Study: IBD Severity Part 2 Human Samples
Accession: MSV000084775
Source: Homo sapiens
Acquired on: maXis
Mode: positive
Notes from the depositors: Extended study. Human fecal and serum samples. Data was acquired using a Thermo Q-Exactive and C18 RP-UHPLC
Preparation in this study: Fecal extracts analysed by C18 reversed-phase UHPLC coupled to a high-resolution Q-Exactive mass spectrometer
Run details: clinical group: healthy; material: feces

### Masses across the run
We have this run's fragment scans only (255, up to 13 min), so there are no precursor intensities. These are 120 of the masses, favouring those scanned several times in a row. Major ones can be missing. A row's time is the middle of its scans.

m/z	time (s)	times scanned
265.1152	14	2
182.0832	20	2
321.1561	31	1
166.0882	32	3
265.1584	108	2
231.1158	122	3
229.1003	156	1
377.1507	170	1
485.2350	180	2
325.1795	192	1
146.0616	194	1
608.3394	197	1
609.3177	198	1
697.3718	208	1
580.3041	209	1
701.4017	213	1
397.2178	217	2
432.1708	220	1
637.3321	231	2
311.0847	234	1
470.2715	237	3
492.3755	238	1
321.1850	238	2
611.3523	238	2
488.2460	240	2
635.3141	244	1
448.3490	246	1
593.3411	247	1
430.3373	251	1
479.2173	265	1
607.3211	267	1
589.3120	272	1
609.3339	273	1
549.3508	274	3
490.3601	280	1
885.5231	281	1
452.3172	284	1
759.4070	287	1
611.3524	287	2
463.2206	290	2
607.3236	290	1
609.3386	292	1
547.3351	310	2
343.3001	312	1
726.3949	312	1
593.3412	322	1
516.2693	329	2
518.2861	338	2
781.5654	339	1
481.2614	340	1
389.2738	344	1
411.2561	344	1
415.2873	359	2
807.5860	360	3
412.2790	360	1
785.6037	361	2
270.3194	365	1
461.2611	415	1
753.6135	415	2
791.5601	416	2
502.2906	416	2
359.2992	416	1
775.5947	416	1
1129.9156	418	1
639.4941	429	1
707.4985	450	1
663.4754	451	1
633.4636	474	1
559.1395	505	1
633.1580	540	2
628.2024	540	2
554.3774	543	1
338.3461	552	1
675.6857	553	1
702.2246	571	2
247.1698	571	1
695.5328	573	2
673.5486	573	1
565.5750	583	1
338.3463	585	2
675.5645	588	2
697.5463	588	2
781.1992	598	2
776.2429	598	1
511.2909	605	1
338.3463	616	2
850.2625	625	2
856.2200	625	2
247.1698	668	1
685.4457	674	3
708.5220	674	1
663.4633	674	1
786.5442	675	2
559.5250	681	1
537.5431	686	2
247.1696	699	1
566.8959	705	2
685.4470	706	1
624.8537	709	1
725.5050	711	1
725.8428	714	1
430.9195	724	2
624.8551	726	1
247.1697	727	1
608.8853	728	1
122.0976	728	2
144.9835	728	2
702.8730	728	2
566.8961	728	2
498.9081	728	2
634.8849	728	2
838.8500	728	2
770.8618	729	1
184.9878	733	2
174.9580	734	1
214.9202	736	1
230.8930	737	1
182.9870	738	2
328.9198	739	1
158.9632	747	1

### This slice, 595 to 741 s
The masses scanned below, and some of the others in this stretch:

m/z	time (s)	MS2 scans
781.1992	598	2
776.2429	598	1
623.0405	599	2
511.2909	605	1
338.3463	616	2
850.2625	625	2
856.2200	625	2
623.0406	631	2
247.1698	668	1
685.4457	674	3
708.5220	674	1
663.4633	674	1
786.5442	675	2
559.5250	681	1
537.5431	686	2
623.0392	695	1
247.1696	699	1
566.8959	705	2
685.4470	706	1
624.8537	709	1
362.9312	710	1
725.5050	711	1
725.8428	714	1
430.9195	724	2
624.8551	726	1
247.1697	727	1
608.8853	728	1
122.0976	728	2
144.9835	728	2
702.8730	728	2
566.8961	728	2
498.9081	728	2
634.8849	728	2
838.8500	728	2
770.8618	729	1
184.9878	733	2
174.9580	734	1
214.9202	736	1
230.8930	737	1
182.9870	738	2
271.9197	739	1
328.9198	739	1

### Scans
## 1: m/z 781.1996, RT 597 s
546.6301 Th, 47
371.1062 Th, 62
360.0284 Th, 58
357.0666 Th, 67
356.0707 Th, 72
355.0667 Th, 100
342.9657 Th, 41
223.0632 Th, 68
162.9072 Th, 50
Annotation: Reads as siloxane background ion. A better scan would help confirm this.

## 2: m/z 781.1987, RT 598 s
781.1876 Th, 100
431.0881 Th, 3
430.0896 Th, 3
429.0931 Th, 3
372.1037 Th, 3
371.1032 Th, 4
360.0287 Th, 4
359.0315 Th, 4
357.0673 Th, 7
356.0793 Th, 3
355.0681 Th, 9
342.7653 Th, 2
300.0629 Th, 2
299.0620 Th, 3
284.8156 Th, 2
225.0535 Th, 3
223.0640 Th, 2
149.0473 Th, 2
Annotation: Reads as siloxane background ion. A better scan would help confirm this.

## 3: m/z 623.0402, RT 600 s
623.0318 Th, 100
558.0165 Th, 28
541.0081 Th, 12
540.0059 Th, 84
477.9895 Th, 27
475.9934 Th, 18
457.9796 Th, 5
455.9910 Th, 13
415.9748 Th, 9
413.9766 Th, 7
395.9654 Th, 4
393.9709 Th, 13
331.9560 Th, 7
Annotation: Reads as inorganic or metal-containing ion. A better scan would help confirm this.

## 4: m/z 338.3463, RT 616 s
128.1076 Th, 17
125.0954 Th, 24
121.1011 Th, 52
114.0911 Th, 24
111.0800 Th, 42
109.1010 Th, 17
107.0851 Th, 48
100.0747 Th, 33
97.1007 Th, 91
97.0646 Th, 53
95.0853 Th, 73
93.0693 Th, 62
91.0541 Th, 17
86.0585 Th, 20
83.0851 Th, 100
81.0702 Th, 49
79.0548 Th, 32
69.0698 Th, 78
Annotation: A weak lead: FA 22:1 amide, C22H43NO, [M+H]+. A better scan would help confirm this.
Peaks: 128.1076 C7H14NO+ | 125.0954 C8H13O+ | 121.1011 C9H13+ | 114.0911 C6H12NO+ | 111.0800 C7H11O+ | 109.1010 C8H13+ | 107.0851 C8H11+ | 100.0747 C5H10NO+ | 97.1007 C7H13+ | 97.0646 C6H9O+ | 95.0853 C7H11+ | 93.0693 C7H9+ | 91.0541 C7H7+ | 86.0585 C4H8NO+ | 83.0851 C6H11+ | 81.0702 C6H9+ | 79.0548 C6H7+ | 69.0698 C5H9+

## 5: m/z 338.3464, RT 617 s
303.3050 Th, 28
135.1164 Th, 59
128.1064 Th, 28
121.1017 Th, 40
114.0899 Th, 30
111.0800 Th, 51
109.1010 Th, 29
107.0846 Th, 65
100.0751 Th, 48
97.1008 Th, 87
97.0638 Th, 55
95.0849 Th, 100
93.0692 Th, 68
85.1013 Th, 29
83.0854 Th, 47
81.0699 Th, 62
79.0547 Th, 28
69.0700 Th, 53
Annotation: Ion C22H44NO+, likely [M+H]+ of C22H43NO; structure open. A better scan would help confirm this.
Peaks: 303.3050 C22H39+ loss of H2O + NH3 | 135.1164 C10H15+ | 128.1064 C7H14NO+ | 121.1017 C9H13+ | 114.0899 C6H12NO+ | 111.0800 C7H11O+ | 109.1010 C8H13+ | 107.0846 C8H11+ | 100.0751 C5H10NO+ | 97.1008 C7H13+ | 97.0638 C6H9O+ | 95.0849 C7H11+ | 93.0692 C7H9+ | 85.1013 C6H13+ | 83.0854 C6H11+ | 81.0699 C6H9+ | 79.0547 C6H7+ | 69.0700 C5H9+

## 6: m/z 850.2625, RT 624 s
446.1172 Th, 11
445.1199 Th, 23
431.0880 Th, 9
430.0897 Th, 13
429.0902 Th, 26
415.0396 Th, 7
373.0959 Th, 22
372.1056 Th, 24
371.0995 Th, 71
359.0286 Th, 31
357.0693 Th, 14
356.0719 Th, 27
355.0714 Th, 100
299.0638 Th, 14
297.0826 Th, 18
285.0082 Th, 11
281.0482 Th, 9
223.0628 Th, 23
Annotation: Reads as siloxane background ion.

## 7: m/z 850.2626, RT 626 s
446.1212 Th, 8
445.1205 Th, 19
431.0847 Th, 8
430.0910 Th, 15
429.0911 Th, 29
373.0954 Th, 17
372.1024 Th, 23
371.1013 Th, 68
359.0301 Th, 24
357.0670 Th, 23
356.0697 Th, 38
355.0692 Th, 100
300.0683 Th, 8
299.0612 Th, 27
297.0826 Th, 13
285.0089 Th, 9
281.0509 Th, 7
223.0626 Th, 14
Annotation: Reads as siloxane background ion.

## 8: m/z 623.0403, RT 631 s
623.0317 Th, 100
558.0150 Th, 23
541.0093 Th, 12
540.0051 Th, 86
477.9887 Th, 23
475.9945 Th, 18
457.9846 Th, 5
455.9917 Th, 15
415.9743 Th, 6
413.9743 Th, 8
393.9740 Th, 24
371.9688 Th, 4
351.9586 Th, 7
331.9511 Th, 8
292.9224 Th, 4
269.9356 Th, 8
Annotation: Reads as inorganic or metal-containing ion. A better scan would help confirm this.

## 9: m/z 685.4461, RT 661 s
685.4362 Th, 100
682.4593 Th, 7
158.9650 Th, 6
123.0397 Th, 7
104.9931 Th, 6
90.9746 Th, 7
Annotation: Ion formula probably C42H63NaO4P+. Another ion of the same compound would help confirm this.

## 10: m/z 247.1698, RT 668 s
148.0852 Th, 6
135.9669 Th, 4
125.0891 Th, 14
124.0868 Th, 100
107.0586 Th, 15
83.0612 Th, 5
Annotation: Ion formula probably C12H19N6+. A better scan would help confirm this.
Peaks: 148.0852 C8H10N3+ loss of C4H9N3 | 124.0868 C6H10N3+ | 107.0586 C6H7N2+ | 83.0612 C4H7N2+

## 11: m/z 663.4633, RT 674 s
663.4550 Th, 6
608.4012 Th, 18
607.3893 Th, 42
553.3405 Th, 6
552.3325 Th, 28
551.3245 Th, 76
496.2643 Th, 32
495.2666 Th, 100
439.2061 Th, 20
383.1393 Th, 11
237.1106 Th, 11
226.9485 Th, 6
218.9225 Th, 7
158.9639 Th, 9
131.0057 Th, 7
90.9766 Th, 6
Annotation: Likely Tris(2,4-di-tert-butylphenyl)phosphate, CC(C)(C)c1ccc(OP(=O)(Oc2ccc(C(C)(C)C)cc2C(C)(C)C)Oc2ccc(C(C)(C)C)cc2C(C)(C)C)c(C(C)(C)C)c1 (C42H63O4P, [M+H]+). Class: Organic phosphoric acids and derivatives.
Chance of each structure for C42H63O4P [M+H]+: Tris(2,4-di-tert-butylphenyl)phosphate, CC(C)(C)c1ccc(OP(=O)(Oc2ccc(C(C)(C)C)cc2C(C)(C)C)Oc2ccc(C(C)(C)C)cc2C(C)(C)C)c(C(C)(C)C)c1: 0.82 | something else: 0.18
Peaks: 663.4550 C42H64O4P+ precursor | 607.3893 C38H56O4P+ loss of C4H8 | 553.3405 C34H50O4P+ | 551.3245 C34H48O4P+ | 495.2666 C30H40O4P+ | 439.2061 C26H32O4P+ | 383.1393 C22H24O4P+

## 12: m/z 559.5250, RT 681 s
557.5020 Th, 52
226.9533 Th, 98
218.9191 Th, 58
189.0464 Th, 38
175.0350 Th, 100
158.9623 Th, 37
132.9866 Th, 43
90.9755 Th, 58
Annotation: Reads as inorganic or metal-containing ion. A better scan would help confirm this.

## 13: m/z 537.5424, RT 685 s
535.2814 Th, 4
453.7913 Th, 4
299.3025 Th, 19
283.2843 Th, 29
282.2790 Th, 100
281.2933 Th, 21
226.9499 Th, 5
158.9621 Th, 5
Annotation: Tentatively N-[2-(hexadecanoylamino)ethyl]hexadecanamide, CCCCCCCCCCCCCCCC(=O)NCCNC(=O)CCCCCCCCCCCCCCC or a related isomer (C34H68N2O2, [M+H]+). Class: Fatty Acyls.
Peaks: 299.3025 C18H39N2O+ | 282.2790 C18H36NO+ | 281.2933 C18H37N2+

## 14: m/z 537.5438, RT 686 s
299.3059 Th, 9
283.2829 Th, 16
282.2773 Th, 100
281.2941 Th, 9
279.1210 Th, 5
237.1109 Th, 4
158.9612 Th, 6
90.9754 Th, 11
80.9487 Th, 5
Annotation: Tentatively N-[2-(hexadecanoylamino)ethyl]hexadecanamide, CCCCCCCCCCCCCCCC(=O)NCCNC(=O)CCCCCCCCCCCCCCC or a related isomer (C34H68N2O2, [M+H]+). Class: Fatty Acyls.
Peaks: 299.3059 C18H39N2O+ | 282.2773 C18H36NO+ | 281.2941 C18H37N2+

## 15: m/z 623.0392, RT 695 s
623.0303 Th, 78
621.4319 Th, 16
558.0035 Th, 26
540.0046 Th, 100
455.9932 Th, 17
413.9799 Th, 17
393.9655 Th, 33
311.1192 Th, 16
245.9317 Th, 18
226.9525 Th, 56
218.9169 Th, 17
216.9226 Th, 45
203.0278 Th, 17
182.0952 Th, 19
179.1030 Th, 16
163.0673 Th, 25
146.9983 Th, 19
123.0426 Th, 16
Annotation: Reads as inorganic or metal-containing ion. A better scan would help confirm this.

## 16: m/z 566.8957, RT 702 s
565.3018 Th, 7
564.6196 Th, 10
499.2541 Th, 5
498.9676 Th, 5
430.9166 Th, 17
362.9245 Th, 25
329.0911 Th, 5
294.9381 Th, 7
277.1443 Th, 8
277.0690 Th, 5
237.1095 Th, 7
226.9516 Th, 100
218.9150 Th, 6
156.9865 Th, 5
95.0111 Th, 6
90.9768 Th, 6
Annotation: Reads as inorganic or metal-containing ion.

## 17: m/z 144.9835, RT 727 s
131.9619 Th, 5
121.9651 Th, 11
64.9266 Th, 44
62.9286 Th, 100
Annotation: Reads as inorganic or metal-containing ion.

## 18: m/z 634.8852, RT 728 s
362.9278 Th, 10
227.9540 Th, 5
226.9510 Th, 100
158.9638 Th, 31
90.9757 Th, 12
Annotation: Reads as inorganic or metal-containing ion.

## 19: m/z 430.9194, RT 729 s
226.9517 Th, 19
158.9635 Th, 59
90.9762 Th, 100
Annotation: Reads as salt cluster ion (C6H6O12Na7+).

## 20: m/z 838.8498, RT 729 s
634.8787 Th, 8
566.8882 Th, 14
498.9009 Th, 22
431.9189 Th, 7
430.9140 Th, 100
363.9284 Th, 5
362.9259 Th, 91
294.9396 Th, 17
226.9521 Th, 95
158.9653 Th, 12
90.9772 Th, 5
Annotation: Reads as salt cluster ion (C12H8O20F6Na11+).

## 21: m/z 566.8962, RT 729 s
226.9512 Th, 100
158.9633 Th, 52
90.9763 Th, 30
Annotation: Reads as inorganic or metal-containing ion.

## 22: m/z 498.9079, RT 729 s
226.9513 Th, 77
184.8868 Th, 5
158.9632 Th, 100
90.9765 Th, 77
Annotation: Reads as salt cluster ion (C7H3O10F6Na6+).

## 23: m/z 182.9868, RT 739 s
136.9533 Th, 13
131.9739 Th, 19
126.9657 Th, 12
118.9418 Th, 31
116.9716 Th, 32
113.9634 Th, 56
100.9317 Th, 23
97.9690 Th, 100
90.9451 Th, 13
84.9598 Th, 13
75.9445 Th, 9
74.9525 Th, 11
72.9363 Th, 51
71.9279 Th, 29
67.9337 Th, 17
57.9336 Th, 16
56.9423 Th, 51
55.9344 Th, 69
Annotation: Reads as inorganic or metal-containing ion.

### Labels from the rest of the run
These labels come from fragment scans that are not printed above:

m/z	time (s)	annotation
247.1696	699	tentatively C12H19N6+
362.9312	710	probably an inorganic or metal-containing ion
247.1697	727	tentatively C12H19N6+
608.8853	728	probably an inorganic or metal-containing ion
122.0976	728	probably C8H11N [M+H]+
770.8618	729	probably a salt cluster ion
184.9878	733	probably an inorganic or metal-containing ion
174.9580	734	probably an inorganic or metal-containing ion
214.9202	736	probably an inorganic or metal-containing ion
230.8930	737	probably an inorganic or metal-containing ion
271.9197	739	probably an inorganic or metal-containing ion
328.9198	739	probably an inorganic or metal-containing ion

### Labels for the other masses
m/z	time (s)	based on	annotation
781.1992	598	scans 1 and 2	probably a siloxane background ion
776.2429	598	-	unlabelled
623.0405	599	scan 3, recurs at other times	probably an inorganic or metal-containing ion (perhaps background, or a peak's tail)
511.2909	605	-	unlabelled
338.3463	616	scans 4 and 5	tentatively FA 22:1 amide, C22H43NO [M+H]+, usually a lab contaminant
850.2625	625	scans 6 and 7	probably a siloxane background ion
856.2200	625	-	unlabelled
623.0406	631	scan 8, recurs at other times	probably an inorganic or metal-containing ion (perhaps background, or a peak's tail)
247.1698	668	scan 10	tentatively C12H19N6+
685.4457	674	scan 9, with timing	probably [M+Na]+ of the molecule that gives 663.4633 (likely Tris(2,4-di-tert-butylphenyl)phosphate), usually a lab contaminant
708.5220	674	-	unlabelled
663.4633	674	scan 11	likely Tris(2,4-di-tert-butylphenyl)phosphate, C42H63O4P [M+H]+, usually a lab contaminant
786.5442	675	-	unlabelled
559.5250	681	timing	probably [M+Na]+ of the molecule that gives 537.5431 (tentatively N-[2-(hexadecanoylamino)ethyl]hexadecanamide or an isomer), usually a lab contaminant
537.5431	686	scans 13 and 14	tentatively N-[2-(hexadecanoylamino)ethyl]hexadecanamide or an isomer, C34H68N2O2 [M+H]+, usually a lab contaminant
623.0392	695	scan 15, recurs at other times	probably an inorganic or metal-containing ion (perhaps background, or a peak's tail)
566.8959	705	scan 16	probably an inorganic or metal-containing ion
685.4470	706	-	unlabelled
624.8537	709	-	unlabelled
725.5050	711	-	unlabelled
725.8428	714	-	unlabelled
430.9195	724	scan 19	probably a salt cluster ion
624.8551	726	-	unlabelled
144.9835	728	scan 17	probably an inorganic or metal-containing ion
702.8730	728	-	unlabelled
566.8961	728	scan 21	probably an inorganic or metal-containing ion
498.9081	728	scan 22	probably a salt cluster ion
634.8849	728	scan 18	probably an inorganic or metal-containing ion
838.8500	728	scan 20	probably a salt cluster ion
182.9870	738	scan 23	probably an inorganic or metal-containing ion

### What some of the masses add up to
- At 674 s, 2 masses probably come from one molecule, likely Tris(2,4-di-tert-butylphenyl)phosphate (C42H63O4P), usually a lab contaminant: 663.4633 [M+H]+ and 685.4457 [M+Na]+.
- At 686 s, 2 masses probably come from one molecule, tentatively N-[2-(hexadecanoylamino)ethyl]hexadecanamide or an isomer (C34H68N2O2), usually a lab contaminant: 537.5431 [M+H]+ and 559.5250 [M+Na]+.